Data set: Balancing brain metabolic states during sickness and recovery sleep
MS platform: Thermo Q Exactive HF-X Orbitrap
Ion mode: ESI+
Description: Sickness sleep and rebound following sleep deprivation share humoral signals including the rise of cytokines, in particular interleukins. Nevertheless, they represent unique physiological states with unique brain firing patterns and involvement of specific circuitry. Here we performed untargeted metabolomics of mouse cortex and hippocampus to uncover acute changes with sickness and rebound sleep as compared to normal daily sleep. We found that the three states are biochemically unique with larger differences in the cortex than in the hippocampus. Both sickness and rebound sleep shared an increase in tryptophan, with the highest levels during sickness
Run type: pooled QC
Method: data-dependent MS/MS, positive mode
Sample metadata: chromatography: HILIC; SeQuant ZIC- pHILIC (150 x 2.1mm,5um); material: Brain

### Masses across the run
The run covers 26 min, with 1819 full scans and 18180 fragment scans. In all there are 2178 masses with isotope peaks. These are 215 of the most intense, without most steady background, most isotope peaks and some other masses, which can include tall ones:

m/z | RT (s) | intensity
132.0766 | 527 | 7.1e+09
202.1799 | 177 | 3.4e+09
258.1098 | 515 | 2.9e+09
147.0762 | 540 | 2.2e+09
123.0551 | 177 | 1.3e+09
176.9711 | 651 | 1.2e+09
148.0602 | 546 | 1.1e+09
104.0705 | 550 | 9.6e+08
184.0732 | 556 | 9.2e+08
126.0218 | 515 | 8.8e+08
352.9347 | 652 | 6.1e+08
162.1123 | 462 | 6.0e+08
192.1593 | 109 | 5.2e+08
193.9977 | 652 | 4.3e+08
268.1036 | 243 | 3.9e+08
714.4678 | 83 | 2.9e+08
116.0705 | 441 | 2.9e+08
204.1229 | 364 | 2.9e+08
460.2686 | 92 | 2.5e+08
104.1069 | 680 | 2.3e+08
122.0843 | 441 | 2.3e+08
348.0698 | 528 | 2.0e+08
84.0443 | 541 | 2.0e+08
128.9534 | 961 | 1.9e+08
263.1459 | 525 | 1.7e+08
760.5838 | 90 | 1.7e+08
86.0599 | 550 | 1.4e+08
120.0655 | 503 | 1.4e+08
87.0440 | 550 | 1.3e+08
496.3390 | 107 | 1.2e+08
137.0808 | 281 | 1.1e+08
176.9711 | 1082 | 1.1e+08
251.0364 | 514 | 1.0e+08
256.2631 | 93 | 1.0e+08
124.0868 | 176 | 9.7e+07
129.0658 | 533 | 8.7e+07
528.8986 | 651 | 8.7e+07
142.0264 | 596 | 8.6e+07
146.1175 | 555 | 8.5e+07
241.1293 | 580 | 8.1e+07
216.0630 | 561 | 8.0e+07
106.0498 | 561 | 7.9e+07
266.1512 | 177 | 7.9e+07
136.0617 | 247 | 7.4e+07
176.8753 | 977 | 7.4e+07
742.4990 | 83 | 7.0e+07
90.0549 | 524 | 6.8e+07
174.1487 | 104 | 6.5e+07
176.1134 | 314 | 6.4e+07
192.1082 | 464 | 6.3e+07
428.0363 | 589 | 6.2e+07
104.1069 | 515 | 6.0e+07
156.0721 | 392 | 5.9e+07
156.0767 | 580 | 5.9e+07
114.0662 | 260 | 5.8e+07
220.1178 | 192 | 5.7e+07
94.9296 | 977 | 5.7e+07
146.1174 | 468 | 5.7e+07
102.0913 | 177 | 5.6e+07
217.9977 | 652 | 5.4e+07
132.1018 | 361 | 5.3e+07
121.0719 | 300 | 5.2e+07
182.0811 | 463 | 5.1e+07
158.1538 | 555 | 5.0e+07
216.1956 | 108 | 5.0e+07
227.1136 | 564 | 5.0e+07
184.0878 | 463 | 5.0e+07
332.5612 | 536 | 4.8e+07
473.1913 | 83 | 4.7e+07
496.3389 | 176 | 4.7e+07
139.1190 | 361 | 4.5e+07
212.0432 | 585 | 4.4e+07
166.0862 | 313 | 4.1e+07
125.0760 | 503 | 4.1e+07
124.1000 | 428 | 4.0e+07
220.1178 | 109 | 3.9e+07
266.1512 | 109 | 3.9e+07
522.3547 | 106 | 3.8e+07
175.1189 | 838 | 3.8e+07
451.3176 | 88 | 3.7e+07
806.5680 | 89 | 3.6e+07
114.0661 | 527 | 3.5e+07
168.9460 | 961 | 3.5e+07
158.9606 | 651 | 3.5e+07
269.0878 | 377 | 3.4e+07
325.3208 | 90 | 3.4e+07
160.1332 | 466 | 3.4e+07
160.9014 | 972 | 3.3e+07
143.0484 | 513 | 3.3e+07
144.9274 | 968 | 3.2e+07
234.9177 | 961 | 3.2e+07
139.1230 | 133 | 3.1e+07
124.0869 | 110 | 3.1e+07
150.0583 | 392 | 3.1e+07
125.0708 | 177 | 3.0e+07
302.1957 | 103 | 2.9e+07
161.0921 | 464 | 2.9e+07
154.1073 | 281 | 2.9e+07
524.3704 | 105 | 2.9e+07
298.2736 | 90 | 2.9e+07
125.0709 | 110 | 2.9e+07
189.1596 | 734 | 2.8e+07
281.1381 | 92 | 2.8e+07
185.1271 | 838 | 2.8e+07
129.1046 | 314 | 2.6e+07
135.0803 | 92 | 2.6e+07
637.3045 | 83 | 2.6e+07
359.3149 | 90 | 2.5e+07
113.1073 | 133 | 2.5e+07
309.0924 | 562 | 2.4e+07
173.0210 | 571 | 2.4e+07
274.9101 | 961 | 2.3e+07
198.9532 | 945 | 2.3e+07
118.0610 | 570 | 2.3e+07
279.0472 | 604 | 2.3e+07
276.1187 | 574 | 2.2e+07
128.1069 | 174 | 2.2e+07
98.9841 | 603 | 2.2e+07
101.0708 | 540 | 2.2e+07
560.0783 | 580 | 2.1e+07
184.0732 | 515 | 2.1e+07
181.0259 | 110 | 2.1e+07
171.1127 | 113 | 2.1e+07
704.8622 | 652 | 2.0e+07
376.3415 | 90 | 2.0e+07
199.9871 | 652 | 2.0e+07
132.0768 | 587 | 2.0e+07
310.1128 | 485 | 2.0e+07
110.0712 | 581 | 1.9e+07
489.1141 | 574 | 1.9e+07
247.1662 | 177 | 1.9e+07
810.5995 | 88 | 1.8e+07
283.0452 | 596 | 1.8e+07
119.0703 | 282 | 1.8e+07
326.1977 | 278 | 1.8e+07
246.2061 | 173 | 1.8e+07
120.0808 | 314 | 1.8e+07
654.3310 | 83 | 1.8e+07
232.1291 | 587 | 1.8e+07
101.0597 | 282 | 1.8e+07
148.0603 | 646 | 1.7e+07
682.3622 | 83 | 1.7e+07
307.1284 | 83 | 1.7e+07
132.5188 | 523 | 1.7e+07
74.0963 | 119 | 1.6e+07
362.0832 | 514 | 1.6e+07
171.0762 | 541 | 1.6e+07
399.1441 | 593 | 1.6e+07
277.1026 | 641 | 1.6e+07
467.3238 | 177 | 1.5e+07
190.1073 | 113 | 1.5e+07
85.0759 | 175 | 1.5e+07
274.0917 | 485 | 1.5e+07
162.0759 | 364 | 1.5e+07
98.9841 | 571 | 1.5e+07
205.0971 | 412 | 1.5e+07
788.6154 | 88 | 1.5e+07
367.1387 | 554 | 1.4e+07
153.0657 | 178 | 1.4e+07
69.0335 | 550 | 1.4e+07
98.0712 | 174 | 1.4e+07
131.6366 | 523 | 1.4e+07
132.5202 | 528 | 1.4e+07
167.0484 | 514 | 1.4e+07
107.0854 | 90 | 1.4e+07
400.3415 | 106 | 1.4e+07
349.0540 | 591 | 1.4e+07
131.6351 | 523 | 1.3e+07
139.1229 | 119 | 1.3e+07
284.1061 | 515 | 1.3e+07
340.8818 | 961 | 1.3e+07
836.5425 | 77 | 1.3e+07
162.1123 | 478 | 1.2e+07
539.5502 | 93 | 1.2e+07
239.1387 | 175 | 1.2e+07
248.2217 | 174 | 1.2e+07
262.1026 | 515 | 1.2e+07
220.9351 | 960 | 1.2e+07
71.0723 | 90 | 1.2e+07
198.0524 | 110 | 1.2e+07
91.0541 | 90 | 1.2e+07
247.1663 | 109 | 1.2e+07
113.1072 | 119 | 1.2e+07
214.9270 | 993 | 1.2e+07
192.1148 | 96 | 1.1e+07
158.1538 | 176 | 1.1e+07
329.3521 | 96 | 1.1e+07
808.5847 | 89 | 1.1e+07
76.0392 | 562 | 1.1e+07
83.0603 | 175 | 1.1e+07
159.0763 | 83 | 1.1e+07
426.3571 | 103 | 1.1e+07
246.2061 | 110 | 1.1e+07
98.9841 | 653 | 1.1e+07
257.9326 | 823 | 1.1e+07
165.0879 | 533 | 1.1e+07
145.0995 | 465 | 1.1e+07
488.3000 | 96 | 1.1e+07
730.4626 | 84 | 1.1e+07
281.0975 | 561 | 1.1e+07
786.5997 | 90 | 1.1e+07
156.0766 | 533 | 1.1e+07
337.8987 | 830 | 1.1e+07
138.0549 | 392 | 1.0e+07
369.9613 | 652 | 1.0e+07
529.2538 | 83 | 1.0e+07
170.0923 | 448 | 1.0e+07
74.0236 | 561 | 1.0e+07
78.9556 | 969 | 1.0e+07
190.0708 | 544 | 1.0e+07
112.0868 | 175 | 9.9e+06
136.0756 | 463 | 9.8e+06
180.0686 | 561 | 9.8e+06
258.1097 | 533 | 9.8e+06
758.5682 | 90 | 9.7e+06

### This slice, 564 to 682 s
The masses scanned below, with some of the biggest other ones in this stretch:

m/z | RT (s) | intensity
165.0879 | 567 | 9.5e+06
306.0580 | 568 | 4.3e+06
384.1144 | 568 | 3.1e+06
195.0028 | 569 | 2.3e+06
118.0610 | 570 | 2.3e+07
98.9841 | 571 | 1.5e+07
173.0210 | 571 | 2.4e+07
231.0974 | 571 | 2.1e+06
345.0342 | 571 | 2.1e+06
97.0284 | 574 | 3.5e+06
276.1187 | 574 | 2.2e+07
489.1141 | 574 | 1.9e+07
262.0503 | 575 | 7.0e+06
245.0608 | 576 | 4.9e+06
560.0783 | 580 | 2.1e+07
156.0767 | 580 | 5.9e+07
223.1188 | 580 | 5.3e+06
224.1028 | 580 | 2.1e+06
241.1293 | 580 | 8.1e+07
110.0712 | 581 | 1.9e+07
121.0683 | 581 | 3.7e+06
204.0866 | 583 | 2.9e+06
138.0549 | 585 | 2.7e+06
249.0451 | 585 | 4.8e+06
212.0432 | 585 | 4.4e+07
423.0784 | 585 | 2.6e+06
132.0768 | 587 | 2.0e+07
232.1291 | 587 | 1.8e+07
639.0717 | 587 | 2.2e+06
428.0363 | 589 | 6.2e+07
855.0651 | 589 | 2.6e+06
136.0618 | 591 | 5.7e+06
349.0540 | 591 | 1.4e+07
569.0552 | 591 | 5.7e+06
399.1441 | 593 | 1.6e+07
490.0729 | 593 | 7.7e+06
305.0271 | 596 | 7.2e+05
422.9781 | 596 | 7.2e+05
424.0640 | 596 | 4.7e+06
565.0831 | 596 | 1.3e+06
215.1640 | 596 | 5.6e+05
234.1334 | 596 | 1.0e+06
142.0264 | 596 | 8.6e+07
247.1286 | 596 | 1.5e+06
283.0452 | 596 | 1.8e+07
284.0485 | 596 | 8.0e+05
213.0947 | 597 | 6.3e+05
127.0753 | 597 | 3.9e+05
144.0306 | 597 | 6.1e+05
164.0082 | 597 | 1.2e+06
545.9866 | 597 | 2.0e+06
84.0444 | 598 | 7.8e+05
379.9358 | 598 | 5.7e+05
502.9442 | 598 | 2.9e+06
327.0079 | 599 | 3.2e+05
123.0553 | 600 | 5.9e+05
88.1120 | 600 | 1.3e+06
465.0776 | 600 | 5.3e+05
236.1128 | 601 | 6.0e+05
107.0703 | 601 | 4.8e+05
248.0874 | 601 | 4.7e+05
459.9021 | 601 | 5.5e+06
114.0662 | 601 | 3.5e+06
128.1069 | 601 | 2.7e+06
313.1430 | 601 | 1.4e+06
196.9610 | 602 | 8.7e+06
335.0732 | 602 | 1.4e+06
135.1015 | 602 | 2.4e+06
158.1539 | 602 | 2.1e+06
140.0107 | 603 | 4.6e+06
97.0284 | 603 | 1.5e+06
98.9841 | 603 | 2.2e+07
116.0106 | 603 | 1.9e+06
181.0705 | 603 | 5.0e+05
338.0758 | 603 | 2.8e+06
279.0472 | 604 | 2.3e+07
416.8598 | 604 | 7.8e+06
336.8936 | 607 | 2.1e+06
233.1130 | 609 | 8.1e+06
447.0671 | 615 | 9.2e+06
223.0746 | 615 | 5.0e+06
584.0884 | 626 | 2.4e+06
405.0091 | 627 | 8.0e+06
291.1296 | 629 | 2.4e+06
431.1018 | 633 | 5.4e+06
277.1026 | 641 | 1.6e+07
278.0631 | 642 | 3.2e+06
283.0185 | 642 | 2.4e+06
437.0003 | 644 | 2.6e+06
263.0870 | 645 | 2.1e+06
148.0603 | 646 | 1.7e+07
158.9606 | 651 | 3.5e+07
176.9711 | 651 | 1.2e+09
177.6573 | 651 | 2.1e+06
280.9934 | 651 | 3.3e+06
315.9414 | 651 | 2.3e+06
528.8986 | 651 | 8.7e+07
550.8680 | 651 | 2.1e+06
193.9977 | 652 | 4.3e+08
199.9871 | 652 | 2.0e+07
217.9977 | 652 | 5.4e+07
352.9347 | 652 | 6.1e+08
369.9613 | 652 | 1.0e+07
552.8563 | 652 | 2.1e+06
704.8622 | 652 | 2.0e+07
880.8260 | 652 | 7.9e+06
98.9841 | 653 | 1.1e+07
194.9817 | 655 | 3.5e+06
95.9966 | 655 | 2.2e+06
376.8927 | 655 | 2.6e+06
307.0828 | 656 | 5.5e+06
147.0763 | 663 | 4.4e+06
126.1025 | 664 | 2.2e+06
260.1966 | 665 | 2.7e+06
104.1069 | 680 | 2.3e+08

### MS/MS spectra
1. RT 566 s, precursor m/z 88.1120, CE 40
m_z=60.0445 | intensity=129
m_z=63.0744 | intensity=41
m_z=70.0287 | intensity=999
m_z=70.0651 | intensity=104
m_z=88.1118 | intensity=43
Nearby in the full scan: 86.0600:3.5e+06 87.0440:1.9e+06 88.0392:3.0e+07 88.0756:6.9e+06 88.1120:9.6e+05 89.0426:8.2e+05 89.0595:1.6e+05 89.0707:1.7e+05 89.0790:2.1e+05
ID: Tentative composition C5H14N+. The spectrum may be mixed.

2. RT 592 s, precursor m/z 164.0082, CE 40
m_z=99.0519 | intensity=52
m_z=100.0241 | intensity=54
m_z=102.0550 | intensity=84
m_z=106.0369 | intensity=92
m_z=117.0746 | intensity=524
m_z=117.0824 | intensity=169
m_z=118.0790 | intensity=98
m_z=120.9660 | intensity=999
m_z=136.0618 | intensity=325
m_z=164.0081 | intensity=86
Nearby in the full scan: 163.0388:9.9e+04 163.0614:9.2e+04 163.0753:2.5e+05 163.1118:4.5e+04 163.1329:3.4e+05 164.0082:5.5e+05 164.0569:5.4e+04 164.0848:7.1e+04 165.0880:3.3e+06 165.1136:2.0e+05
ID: [M+Na]+ of C2H8NO4P: Ethanolamine phosphate, NCCOP(=O)(O)O.

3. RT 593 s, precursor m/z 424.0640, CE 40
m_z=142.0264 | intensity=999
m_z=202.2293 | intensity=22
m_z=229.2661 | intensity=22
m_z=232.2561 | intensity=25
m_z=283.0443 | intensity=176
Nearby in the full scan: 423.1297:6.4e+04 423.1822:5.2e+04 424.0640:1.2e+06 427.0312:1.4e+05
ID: Neutral losses: C2H8NO4P to 283.0443. Ranked ion formulas (unconfirmed): C14H19NO12P+, score 0.83. If right, neutral C14H18NO12P, [M+H]+. Assuming C14H19NO12P+: peaks explained: 283.0443 C12H11O8+, 142.0264 C2H9NO4P+.

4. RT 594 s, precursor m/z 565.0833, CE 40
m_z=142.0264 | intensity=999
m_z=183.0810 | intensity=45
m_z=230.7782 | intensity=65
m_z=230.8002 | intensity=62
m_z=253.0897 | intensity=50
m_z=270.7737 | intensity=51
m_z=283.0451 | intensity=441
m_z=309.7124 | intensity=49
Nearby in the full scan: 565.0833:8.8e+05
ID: Tentatively dTDP-D-glucose, Cc1cn(C2CC(O)C(COP(=O)(O)OP(=O)(O)OC3OC(CO)C(O)C(O)C3O)O2)c(=O)[nH]c1=O or a related isomer (C16H26N2O16P2, [M+H]+).
Fragment ions: 142.0264 C2H9NO4P+

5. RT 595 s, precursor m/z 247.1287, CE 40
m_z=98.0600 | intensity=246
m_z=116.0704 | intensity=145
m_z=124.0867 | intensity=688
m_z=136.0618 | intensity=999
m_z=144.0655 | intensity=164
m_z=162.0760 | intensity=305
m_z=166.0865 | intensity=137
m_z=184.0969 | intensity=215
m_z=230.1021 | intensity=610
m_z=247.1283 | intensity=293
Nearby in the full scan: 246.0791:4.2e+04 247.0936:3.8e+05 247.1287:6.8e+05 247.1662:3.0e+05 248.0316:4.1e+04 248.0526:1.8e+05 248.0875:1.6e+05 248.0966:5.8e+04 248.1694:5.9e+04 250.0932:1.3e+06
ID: Tentative composition C10H19N2O5+. The spectrum may be mixed.
Fragment ions: 247.1283 precursor | 230.1021 C10H16NO5+ | 184.0969 C9H14NO3+ | 166.0865 C9H12NO2+ | 162.0760 C6H12NO4+ | 144.0655 C6H10NO3+ | 116.0704 C5H10NO2+ | 98.0600 C5H8NO+

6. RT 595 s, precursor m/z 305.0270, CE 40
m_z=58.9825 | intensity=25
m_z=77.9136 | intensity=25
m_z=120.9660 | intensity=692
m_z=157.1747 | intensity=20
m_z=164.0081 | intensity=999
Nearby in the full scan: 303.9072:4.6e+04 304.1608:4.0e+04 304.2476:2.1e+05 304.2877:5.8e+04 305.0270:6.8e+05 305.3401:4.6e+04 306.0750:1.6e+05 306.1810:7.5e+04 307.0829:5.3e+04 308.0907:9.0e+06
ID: Comes out with scan 2, and together they fit one molecule, C2H8NO4P, as [M+Na]+ there and [2M+Na]+ here. Likely Ethanolamine phosphate, NCCOP(=O)(O)O (C2H8NO4P, [2M+Na]+). Likely class: Organic phosphoric acids and derivatives. Another ion of the same compound would help confirm this.
Fragment ions: 164.0081 C2H8NNaO4P+

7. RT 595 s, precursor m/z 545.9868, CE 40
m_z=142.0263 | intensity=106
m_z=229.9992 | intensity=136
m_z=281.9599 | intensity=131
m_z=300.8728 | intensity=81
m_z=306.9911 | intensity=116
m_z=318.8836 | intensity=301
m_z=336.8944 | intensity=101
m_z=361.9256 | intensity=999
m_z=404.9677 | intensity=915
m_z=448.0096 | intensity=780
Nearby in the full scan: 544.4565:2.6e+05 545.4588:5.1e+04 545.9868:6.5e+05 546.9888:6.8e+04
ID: Reads as inorganic or metal-containing ion.

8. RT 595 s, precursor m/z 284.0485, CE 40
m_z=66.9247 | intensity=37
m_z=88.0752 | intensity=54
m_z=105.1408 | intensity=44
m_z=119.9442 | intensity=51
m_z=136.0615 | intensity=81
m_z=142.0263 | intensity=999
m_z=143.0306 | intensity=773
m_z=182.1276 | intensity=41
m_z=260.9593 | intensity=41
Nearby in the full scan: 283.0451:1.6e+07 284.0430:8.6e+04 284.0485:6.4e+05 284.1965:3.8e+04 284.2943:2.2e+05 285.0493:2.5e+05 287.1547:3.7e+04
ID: Neutral losses: C2H8NO4P to 143.0306. Fragments with one fitting formula: 136.0615 C5H6N5+.

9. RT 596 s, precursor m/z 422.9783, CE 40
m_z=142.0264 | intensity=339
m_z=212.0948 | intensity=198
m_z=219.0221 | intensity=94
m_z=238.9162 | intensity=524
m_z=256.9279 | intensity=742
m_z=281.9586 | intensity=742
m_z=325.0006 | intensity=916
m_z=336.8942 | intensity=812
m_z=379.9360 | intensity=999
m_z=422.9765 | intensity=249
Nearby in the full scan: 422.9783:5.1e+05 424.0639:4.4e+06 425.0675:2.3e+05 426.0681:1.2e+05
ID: Reads as inorganic or metal-containing ion.

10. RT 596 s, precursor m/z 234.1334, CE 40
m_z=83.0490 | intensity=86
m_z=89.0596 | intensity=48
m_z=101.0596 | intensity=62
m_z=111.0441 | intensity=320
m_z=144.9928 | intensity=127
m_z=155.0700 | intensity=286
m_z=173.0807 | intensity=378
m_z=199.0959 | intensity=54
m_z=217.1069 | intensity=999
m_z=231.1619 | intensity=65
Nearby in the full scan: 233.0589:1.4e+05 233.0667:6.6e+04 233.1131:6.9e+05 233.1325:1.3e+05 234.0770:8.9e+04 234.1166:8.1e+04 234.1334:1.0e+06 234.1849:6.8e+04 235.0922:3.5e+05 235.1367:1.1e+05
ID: Composition C10H20NO5+; not identified further.
Fragment ions: 217.1069 C10H17O5+ | 199.0959 C10H15O4+ | 173.0807 C8H13O4+ | 155.0700 C8H11O3+ | 111.0441 C6H7O2+ | 101.0596 C5H9O2+ | 89.0596 C4H9O2+ | 83.0490 C5H7O+

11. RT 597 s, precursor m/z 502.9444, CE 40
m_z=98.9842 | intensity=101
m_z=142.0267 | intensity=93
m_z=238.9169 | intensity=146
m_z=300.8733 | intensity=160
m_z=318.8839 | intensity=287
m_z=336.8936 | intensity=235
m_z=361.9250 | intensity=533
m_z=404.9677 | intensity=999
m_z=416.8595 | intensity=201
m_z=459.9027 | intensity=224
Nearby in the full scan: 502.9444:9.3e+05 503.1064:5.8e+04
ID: Reads as inorganic or metal-containing ion.

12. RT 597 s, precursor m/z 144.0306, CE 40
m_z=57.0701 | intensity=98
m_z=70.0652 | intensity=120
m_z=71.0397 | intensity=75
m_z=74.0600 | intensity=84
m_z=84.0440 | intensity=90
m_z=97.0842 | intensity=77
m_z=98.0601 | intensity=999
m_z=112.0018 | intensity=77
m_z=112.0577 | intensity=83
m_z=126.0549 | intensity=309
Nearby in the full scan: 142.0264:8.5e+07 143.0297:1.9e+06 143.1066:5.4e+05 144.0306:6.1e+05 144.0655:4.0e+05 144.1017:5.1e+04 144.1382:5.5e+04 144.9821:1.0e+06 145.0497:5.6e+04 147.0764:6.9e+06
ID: Fragments with one fitting formula: 84.0440 C4H6NO+.

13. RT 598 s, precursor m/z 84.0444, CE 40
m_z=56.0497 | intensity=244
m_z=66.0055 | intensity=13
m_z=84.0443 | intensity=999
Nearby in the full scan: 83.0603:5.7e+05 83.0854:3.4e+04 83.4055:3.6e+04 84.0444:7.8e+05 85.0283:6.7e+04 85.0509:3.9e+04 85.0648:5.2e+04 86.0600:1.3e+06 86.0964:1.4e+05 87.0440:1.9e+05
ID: Composition C4H6NO+; not identified further. May be an in-source fragment.
Fragment ions: 84.0443 precursor | 56.0497 C3H6N+

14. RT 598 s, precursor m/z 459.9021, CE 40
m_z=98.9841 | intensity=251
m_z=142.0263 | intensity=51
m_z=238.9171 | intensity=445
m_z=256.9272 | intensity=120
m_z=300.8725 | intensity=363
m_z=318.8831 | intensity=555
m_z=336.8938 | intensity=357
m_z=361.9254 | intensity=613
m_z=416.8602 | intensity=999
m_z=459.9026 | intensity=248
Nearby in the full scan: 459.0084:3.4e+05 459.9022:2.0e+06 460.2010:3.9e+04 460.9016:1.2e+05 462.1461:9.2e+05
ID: Reads as inorganic or metal-containing ion.

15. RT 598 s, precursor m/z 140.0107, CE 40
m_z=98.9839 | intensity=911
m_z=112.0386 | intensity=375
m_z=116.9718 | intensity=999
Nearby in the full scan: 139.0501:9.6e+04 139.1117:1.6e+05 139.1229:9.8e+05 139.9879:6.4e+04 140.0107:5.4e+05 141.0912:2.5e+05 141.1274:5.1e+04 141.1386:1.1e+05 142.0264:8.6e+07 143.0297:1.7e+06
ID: Tentative composition C2H7NO4P+.

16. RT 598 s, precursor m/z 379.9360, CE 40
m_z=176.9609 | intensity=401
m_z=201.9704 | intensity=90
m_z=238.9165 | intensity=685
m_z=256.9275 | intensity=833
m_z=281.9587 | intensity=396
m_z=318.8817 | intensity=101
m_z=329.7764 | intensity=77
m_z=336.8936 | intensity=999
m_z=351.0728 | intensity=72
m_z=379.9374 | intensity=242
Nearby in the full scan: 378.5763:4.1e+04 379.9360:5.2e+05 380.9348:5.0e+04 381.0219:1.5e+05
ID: Reads as inorganic or metal-containing ion.

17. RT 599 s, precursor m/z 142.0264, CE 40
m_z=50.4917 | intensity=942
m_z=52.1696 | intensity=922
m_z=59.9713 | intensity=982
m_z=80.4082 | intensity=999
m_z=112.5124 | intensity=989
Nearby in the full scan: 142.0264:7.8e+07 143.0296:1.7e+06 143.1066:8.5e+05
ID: Elutes with scan 2, and together they fit one molecule, C2H8NO4P, as [M+Na]+ there and [M+H]+ here. That would make the ion C2H9NO4P+.

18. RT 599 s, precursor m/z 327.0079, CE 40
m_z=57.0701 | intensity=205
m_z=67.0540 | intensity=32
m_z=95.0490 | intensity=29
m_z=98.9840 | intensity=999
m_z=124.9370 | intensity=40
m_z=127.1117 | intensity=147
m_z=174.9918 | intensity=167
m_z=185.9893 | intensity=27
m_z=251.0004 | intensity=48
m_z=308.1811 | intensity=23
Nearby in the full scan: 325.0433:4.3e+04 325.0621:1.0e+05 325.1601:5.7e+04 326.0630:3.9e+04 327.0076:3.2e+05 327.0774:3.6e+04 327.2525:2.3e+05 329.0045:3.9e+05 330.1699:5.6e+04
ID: Composition C9H19Cl3O4P+; not identified further. Likely class: Organic phosphoric acids and derivatives.
Fragment ions: 127.1117 C8H15O+ | 57.0701 C4H9+
Candidates for C9H18Cl3O4P [M+H]+, with the chance of each: Tris(1-chloro-2-propyl)phosphate, CC(CCl)OP(=O)(OC(C)CCl)OC(C)CCl 0.28 | bis(1-chloropropan-2-yl) 2-chloropropyl phosphate, CC(Cl)COP(=O)(OC(C)CCl)OC(C)CCl 0.05 | Tris(2-chloropropyl) phosphate, CC(Cl)COP(=O)(OCC(C)Cl)OCC(C)Cl 0.04 | something else 0.63

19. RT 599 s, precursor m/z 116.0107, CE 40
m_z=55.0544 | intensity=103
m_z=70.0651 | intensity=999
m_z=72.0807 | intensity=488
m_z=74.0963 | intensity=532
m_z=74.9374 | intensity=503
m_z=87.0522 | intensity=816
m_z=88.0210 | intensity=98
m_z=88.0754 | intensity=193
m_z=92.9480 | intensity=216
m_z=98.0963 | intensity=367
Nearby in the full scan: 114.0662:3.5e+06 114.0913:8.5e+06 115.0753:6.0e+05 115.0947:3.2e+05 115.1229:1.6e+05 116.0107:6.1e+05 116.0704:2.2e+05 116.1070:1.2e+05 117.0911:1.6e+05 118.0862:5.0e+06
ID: Not annotated.

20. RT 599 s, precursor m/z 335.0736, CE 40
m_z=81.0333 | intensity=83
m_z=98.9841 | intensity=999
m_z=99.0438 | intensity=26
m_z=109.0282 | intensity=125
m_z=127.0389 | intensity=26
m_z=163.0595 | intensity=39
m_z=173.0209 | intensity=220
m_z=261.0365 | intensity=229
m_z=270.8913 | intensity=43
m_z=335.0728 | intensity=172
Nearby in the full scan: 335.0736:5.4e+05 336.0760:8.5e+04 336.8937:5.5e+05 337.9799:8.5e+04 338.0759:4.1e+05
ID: Ion C9H20O11P+, likely [M+H]+ of C9H19O11P; structure open. Likely class: Glycerophospholipids.
Fragment ions: 335.0728 precursor | 261.0365 C6H14O9P+ | 173.0209 C3H10O6P+ | 109.0282 C6H5O2+ | 98.9841 H4O4P+ | 81.0333 C5H5O+
Candidates for C9H19O11P [M+H]+, with the chance of each: Glycerylphosphoinositol, O=P(O)(OCC(O)CO)OC1C(O)C(O)C(O)C(O)C1O 0.39 | O=P(O)(OCC(O)CO)OC1OC(CO)C(O)C(O)C1O 0.04 | O=P(O)(OC(CO)CO)OC1C(O)C(O)C(O)C(O)C1O (in silico) 0.03 | something else 0.54

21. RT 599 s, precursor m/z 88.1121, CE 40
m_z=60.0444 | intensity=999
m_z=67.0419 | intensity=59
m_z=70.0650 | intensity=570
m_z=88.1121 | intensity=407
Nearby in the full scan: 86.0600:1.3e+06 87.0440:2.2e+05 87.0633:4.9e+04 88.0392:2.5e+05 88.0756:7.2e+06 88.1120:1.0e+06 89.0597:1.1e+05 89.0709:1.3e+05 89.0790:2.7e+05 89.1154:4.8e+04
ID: Composition C5H14N+; not identified further. The spectrum may be mixed.

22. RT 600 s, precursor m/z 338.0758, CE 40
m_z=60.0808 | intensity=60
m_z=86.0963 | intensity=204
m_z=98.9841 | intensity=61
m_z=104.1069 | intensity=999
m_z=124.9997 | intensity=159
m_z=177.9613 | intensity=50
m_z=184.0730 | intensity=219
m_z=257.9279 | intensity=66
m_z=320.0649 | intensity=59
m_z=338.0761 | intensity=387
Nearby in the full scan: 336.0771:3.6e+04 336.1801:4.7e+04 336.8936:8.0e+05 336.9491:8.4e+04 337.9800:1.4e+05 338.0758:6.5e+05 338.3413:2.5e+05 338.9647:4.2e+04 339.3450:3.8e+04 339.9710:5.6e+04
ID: Fragments with one fitting formula: 104.1069 C5H14NO+, 86.0963 C5H12N+, 60.0808 C3H10N+. Ranked ion formulas (unconfirmed): C8H22NO9P2+, score 0.15.

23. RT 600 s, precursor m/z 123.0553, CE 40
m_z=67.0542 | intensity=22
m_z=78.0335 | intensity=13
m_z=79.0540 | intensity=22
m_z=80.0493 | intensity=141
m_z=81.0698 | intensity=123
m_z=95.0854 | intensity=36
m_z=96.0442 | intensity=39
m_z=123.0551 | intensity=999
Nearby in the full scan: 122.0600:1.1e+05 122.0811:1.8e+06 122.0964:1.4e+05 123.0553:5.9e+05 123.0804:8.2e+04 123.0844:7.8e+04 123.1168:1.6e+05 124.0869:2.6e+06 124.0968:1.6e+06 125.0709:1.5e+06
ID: [M+H]+ of C6H6N2O; best candidate, uncertain: Nicotinamide, NC(=O)c1cccnc1. Likely class: Pyridines and derivatives.
Fragment ions: 123.0551 precursor | 96.0442 C5H6NO+ | 80.0493 C5H6N+ | 78.0335 C5H4N+ | 67.0542 C5H7+
Candidates for C6H6N2O [M+H]+, with the chance of each: Nicotinamide, NC(=O)c1cccnc1 0.62 | something else 0.38

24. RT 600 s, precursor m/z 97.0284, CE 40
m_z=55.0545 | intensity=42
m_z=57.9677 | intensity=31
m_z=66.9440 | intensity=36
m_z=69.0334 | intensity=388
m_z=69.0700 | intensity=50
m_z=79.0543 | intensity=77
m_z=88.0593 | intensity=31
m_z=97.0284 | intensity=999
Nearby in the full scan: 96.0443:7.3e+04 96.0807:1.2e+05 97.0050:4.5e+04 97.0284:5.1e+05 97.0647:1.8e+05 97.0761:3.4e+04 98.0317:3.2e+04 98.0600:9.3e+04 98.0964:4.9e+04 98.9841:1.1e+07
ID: Composition C5H5O2+; not identified further.
Fragment ions: 97.0284 precursor | 69.0334 C4H5O+
Candidates for C5H4O2 [M+H]+, with the chance of each: Furfural, O=Cc1ccco1 0.17 | 3-Furaldehyde, O=Cc1ccoc1 0.08 | 2-Pyrone, O=c1cccco1 0.04 | 4-Pyrone, O=c1ccocc1 0.03 | something else 0.68

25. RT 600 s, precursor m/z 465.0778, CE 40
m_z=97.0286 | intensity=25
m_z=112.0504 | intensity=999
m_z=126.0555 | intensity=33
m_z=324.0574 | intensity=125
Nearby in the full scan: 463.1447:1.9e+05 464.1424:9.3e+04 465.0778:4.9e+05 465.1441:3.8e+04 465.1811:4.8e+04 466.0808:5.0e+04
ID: Tentative composition C11H23N4O12P2+. Another ion of the same compound would help confirm this.
Fragment ions: 112.0504 C4H6N3O+

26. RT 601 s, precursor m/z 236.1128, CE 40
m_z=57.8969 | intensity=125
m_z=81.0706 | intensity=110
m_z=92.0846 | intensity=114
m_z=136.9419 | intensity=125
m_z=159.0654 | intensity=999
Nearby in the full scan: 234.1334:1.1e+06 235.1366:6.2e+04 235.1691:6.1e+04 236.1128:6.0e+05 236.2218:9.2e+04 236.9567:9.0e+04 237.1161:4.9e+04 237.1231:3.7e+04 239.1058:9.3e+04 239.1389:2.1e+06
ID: Tentatively triacetin, CC(=O)OCC(COC(C)=O)OC(C)=O or a related isomer (C9H14O6, [M+NH4]+).
Fragment ions: 159.0654 C7H11O4+ | 81.0706 C6H9+
Candidates for C9H14O6 [M+NH4]+, with the chance of each: triacetin, CC(=O)OCC(COC(C)=O)OC(C)=O 0.48 | something else 0.52

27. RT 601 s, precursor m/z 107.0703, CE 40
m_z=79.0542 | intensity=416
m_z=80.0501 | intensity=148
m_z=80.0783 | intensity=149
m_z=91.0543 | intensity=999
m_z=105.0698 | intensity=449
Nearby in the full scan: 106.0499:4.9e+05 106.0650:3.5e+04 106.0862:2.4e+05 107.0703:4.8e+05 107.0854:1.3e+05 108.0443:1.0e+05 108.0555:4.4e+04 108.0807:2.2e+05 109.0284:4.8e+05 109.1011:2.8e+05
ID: Tentative composition C4H11O3+. The call may need more than this one scan. Some main peaks are unassigned, so the spectrum may be mixed.

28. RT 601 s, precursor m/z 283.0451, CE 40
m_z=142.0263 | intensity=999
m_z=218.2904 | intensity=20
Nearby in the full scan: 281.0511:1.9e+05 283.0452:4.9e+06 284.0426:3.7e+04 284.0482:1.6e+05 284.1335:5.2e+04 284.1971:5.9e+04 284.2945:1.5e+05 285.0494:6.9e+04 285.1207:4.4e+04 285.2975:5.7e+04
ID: Appears at about the same time as scan 2, and the two masses fit one molecule, C2H8NO4P, as [M+Na]+ there and [2M+H]+ here. Likely Ethanolamine phosphate, NCCOP(=O)(O)O (C2H8NO4P, [2M+H]+). Likely class: Organic phosphoric acids and derivatives. Another ion of the same compound would help confirm this.
Fragment ions: 142.0263 C2H9NO4P+

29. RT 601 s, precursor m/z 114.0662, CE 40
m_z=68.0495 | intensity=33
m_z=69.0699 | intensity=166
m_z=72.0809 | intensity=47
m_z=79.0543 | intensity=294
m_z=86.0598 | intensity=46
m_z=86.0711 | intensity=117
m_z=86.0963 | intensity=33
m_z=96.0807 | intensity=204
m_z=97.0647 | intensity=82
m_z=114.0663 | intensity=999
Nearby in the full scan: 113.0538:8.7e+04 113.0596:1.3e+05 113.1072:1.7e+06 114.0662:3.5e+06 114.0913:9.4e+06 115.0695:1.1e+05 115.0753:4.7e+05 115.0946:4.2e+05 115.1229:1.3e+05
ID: Composition C4H8N3O+; not identified further. Another ion of the same compound would help confirm this. The spectrum may be mixed.

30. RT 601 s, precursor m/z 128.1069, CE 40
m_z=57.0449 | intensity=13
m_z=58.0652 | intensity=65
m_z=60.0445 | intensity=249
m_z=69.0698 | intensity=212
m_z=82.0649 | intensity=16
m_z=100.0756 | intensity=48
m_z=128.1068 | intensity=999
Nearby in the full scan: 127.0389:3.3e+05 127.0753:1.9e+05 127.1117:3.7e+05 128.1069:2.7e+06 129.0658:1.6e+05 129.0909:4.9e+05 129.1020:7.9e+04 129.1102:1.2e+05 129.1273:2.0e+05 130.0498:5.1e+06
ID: Composition C7H14NO+; not identified further.
Fragment ions: 128.1068 precursor | 100.0756 C5H10NO+ | 82.0649 C5H8N+ | 69.0698 C5H9+ | 60.0445 C2H6NO+ | 58.0652 C3H8N+

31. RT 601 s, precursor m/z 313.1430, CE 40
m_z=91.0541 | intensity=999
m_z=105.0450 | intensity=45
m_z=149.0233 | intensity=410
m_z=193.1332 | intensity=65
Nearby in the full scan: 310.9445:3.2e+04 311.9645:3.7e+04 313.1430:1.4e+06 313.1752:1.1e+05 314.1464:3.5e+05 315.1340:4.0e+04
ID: [M+H]+ of C19H20O4; probably Benzyl butyl phthalate, CCCCOC(=O)c1ccccc1C(=O)OCc1ccccc1 or a near isomer. Likely class: Benzene and substituted derivatives.
Fragment ions: 149.0233 C8H5O3+ | 91.0541 C7H7+

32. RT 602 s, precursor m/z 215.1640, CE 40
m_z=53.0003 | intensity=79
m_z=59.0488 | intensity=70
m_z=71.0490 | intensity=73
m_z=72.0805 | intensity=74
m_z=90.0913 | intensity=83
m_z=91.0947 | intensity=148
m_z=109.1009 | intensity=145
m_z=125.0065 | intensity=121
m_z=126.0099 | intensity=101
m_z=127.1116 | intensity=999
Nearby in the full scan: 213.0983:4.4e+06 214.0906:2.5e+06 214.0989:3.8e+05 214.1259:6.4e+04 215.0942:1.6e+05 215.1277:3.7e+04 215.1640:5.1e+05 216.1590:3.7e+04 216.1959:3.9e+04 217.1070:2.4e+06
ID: Ion C12H23O3+, likely [M+H]+ of C12H22O3; structure open.
Fragment ions: 127.1116 C8H15O+ | 109.1009 C8H13+ | 71.0490 C4H7O+ | 59.0488 C3H7O+

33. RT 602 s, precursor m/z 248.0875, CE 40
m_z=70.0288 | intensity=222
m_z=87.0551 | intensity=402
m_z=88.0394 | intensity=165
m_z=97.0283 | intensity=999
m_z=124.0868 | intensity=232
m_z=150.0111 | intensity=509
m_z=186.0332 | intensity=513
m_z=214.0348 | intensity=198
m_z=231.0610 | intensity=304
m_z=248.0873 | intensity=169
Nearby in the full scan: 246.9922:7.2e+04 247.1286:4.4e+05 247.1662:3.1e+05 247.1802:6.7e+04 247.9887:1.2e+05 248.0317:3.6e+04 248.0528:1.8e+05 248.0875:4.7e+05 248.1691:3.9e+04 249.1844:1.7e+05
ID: Composition C8H14N3O6+; not identified further.
Fragment ions: 248.0873 precursor | 231.0610 C8H11N2O6+ | 124.0868 C6H10N3+ | 97.0283 C5H5O2+ | 88.0394 C3H6NO2+ | 87.0551 C3H7N2O+ | 70.0288 C3H4NO+

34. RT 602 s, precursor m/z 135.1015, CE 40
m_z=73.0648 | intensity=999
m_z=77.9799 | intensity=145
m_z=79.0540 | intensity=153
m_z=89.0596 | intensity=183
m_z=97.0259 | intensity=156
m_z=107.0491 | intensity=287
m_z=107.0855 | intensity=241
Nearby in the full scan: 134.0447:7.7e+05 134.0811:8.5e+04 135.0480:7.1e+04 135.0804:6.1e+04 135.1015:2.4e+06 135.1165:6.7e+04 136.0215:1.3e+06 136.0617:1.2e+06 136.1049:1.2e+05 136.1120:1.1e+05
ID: Tentatively 2-(2-Ethoxyethoxy)ethanol, CCOCCOCCO or a related isomer (C6H14O3, [M+H]+). Likely class: Organooxygen compounds.
Fragment ions: 89.0596 C4H9O2+ | 73.0648 C4H9O+
Candidates for C6H14O3 [M+H]+, with the chance of each: 2-(2-Ethoxyethoxy)ethanol, CCOCCOCCO 0.45 | something else 0.55

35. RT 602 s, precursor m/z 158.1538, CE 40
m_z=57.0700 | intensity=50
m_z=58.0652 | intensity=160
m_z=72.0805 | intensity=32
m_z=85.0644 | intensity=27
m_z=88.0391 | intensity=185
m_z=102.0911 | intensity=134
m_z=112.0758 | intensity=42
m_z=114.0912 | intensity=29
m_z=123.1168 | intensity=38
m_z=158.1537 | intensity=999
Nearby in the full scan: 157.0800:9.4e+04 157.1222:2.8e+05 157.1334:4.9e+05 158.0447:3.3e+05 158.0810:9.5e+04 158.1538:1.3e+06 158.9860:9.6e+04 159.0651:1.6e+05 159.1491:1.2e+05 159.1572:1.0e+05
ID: Ion C9H20NO+, likely [M+H]+ of C9H19NO; structure open.
Fragment ions: 158.1537 precursor | 123.1168 C9H15+ | 114.0912 C6H12NO+ | 102.0911 C5H12NO+ | 85.0644 C5H9O+ | 72.0805 C4H10N+ | 58.0652 C3H8N+ | 57.0700 C4H9+

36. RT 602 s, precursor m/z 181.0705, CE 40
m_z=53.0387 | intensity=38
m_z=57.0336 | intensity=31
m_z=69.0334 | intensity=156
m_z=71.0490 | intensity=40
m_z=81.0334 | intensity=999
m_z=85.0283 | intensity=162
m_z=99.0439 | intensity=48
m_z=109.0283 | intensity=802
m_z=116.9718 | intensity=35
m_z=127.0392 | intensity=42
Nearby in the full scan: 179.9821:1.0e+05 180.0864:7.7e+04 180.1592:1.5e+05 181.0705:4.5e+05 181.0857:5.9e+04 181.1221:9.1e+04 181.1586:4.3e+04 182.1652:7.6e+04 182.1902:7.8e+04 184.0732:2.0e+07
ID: [M+H]+ of C6H12O6. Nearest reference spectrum myo-Inositol, C1(O)C(O)C(O)C(O)C(O)C1O; the fit is partial, so an isomer is as likely. No standard was run, so an isomer is possible. Compound class: Organic oxygen compounds > Organooxygen compounds.
Fragment ions: 127.0392 C6H7O3+ | 109.0283 C6H5O2+ | 99.0439 C5H7O2+ | 85.0283 C4H5O2+ | 81.0334 C5H5O+ | 71.0490 C4H7O+ | 69.0334 C4H5O+ | 57.0336 C3H5O+ | 53.0387 C4H5+

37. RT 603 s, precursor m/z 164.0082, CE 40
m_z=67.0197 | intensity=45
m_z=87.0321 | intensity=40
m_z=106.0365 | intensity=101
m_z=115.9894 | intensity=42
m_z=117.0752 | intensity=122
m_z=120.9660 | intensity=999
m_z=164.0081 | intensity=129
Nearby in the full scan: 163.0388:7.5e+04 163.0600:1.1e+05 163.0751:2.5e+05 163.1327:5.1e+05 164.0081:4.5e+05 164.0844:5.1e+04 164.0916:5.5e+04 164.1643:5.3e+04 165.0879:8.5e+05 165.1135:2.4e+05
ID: Likely Ethanolamine phosphate, NCCOP(=O)(O)O (C2H8NO4P, [M+Na]+). Likely class: Organic phosphoric acids and derivatives.
Fragment ions: 164.0081 precursor | 120.9660 H3NaO4P+
Candidates for C2H8NO4P [M+Na]+, with the chance of each: Ethanolamine phosphate, NCCOP(=O)(O)O 0.87 | something else 0.13

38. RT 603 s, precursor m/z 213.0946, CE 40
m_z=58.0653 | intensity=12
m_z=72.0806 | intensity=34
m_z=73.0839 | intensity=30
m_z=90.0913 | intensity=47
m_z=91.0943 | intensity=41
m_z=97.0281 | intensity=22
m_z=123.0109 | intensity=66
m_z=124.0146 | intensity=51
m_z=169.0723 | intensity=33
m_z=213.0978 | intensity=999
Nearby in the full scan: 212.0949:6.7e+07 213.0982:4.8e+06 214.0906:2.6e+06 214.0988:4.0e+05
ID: Fragments with one fitting formula: 97.0281 C5H5O2+, 90.0913 C4H12NO+, 58.0653 C3H8N+. The spectrum may be mixed.

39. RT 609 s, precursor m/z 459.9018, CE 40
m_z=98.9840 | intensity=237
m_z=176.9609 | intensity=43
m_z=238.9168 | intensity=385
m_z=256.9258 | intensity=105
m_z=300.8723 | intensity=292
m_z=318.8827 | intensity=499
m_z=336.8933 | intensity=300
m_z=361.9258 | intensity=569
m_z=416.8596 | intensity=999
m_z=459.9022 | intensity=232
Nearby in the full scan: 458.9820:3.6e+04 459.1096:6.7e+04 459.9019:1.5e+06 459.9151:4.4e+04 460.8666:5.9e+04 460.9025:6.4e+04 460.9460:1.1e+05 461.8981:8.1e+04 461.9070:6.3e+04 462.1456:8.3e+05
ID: Reads as inorganic or metal-containing ion.

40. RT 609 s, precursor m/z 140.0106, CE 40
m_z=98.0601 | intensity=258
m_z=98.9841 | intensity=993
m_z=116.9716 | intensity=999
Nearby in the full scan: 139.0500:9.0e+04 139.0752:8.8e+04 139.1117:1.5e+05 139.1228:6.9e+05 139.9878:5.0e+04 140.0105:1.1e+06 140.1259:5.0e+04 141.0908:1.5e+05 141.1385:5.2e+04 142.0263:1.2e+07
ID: Composition C2H7NO4P+; not identified further.

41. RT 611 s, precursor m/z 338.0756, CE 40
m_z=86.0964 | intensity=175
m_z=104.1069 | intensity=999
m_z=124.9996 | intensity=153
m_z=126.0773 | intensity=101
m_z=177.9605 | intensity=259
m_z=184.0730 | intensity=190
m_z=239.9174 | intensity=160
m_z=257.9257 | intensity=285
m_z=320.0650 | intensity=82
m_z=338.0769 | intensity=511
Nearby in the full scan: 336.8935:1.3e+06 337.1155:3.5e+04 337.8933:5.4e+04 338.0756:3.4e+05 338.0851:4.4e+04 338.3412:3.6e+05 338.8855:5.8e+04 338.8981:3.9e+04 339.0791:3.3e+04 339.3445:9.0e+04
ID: Fragments with one fitting formula: 104.1069 C5H14NO+, 86.0964 C5H12N+. Ranked ion formulas (unconfirmed): C8H22NO9P2+, score 0.26. The spectrum may be mixed.

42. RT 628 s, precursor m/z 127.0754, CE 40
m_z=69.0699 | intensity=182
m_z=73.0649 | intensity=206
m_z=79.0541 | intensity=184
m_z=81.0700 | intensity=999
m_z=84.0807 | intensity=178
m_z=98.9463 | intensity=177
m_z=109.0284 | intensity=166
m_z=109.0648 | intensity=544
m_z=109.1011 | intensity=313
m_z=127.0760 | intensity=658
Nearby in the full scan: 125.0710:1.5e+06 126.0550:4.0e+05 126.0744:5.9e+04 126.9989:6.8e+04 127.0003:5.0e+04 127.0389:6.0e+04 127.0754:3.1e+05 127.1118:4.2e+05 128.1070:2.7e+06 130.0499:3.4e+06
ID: Neutral losses: H2O to 109.0648, CH2O2 to 81.0700. Fragments with one fitting formula: 109.0648 C7H9O+, 81.0700 C6H9+, 79.0541 C6H7+, 73.0649 C4H9O+, 69.0699 C5H9+. The spectrum may be mixed.

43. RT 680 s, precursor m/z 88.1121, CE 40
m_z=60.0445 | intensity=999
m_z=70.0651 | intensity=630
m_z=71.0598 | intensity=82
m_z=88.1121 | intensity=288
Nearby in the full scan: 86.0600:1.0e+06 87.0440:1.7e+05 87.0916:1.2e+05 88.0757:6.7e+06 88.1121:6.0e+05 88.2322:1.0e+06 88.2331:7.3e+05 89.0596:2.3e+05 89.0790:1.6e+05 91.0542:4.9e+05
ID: Composition C5H14N+; not identified further. The spectrum may be mixed.

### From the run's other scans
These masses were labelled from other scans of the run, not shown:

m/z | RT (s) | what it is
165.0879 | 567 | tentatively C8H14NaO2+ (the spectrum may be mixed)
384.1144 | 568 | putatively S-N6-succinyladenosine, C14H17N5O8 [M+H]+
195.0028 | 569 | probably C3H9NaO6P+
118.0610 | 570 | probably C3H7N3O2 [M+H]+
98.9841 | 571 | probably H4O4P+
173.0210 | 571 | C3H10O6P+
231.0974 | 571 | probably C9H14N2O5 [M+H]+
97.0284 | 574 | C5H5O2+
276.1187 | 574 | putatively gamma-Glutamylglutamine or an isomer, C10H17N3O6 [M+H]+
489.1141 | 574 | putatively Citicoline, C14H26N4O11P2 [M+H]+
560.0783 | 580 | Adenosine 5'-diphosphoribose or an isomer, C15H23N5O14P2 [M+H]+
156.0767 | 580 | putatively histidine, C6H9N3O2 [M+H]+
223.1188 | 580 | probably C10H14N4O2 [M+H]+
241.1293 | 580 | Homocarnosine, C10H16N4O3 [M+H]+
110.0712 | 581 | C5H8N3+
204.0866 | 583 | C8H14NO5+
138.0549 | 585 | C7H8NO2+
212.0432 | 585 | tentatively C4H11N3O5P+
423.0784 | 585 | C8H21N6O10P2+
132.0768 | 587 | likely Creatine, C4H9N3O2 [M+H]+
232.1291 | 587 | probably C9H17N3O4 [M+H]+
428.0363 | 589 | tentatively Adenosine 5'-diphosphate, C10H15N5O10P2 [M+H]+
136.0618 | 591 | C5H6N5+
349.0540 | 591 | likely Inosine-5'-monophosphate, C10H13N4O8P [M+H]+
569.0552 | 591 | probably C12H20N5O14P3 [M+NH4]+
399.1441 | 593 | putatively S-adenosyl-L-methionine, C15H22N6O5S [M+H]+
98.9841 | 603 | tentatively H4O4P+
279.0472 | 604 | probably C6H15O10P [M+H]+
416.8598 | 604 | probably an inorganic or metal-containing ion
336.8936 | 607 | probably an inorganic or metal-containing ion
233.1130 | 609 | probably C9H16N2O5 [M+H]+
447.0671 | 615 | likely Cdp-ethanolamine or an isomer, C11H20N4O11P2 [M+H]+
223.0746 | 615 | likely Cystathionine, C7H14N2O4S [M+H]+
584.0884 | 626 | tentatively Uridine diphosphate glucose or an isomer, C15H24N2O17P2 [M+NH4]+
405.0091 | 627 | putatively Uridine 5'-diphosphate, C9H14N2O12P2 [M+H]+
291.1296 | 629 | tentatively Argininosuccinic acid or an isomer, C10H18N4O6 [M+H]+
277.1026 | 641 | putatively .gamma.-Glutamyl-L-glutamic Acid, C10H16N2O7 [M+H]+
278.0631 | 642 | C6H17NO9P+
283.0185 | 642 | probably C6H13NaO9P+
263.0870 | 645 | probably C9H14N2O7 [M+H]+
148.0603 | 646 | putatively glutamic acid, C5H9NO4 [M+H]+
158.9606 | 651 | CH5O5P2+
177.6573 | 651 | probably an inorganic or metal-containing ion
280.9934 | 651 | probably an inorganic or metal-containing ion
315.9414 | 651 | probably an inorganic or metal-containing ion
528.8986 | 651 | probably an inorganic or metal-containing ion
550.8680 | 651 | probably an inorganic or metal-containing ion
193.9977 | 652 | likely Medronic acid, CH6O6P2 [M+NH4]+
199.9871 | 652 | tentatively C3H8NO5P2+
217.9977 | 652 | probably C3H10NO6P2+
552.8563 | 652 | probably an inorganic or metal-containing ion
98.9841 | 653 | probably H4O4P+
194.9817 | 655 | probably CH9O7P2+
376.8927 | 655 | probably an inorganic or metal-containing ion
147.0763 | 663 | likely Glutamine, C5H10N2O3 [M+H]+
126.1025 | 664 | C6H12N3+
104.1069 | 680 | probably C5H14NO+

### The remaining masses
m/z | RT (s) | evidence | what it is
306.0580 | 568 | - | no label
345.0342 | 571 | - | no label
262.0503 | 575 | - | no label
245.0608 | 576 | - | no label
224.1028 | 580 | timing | probably [M+H-NH3]+ of the molecule that gives 241.1293 (Homocarnosine)
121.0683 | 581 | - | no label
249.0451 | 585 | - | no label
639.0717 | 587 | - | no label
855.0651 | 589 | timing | probably [2M+H]+ of the molecule that gives 428.0363 (tentatively Adenosine 5'-diphosphate)
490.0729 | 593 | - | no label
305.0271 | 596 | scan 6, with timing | probably [2M+Na]+ of the molecule that gives 164.0082 (likely Ethanolamine phosphate)
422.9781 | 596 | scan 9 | probably an inorganic or metal-containing ion
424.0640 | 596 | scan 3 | no label
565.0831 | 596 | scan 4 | tentatively dTDP-D-glucose or an isomer, C16H26N2O16P2 [M+H]+
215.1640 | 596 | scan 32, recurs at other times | probably C12H22O3 [M+H]+ (perhaps background, or a peak's tail)
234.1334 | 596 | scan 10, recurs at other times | C10H20NO5+ (perhaps background, or a peak's tail)
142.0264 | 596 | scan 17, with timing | probably [M+H]+ of the molecule that gives 164.0082 (likely Ethanolamine phosphate)
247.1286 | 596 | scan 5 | tentatively C10H19N2O5+ (the spectrum may be mixed)
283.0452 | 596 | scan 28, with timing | probably [2M+H]+ of the molecule that gives 164.0082 (likely Ethanolamine phosphate)
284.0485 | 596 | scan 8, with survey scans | probably an isotope peak of 283.0452
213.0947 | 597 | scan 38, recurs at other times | no label (perhaps background, or a peak's tail)
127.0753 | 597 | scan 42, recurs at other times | no label (perhaps background, or a peak's tail)
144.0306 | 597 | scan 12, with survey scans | probably an isotope peak of 142.0264
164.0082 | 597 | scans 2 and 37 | likely Ethanolamine phosphate, C2H8NO4P [M+Na]+
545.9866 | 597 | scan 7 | probably an inorganic or metal-containing ion
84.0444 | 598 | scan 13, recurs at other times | probably C4H6NO+ (perhaps background, or a peak's tail)
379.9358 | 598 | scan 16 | probably an inorganic or metal-containing ion
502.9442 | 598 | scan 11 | probably an inorganic or metal-containing ion
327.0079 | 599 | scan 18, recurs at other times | C9H19Cl3O4P+ (perhaps background, or a peak's tail)
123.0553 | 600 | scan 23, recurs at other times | tentatively Nicotinamide, C6H6N2O [M+H]+ (perhaps background, or a peak's tail)
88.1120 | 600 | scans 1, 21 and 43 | tentatively C5H14N+ (the spectrum may be mixed)
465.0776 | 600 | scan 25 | tentatively C11H23N4O12P2+
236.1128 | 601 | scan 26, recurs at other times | tentatively triacetin or an isomer, C9H14O6 [M+NH4]+ (perhaps background, or a peak's tail)
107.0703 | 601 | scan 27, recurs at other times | tentatively C4H11O3+ (the spectrum may be mixed) (perhaps background, or a peak's tail)
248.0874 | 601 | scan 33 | C8H14N3O6+
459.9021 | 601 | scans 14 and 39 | probably an inorganic or metal-containing ion
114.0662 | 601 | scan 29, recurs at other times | probably C4H8N3O+ (the spectrum may be mixed) (perhaps background, or a peak's tail)
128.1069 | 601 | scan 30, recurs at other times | C7H14NO+ (perhaps background, or a peak's tail)
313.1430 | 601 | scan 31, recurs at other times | likely Benzyl butyl phthalate or an isomer, C19H20O4 [M+H]+, usually a lab contaminant (perhaps background, or a peak's tail)
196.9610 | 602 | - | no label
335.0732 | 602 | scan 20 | probably C9H19O11P [M+H]+
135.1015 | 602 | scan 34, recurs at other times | tentatively 2-(2-Ethoxyethoxy)ethanol or an isomer, C6H14O3 [M+H]+, usually a lab contaminant (perhaps background, or a peak's tail)
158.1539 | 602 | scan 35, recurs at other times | probably C9H19NO [M+H]+ (perhaps background, or a peak's tail)
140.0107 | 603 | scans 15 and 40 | tentatively C2H7NO4P+
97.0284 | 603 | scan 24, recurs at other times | C5H5O2+ (perhaps background, or a peak's tail)
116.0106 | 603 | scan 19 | no label
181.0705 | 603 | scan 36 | tentatively myo-Inositol or an isomer, C6H12O6 [M+H]+
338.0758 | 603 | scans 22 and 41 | no label
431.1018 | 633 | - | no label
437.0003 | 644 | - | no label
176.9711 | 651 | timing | probably [M+H]+ of the molecule that gives 193.9977 (likely Medronic acid)
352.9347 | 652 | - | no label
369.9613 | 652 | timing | probably [2M+NH4]+ of the molecule that gives 193.9977 (likely Medronic acid)
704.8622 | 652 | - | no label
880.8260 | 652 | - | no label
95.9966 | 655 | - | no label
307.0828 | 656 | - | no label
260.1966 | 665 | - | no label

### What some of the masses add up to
- At 580 s, 2 masses probably come from one molecule, Homocarnosine (C10H16N4O3): 241.1293 [M+H]+ and 224.1028 [M+H-NH3]+.
- At 589 s, 2 masses probably come from one molecule, tentatively Adenosine 5'-diphosphate (C10H15N5O10P2): 428.0363 [M+H]+ and 855.0651 [2M+H]+.
- At 597 s, 4 masses probably come from one molecule, likely Ethanolamine phosphate (C2H8NO4P): 164.0082 [M+Na]+, 142.0264 [M+H]+, 283.0452 [2M+H]+ and 305.0271 [2M+Na]+.
- At 652 s, 3 masses probably come from one molecule, likely Medronic acid (CH6O6P2): 193.9977 [M+NH4]+, 176.9711 [M+H]+ and 369.9613 [2M+NH4]+.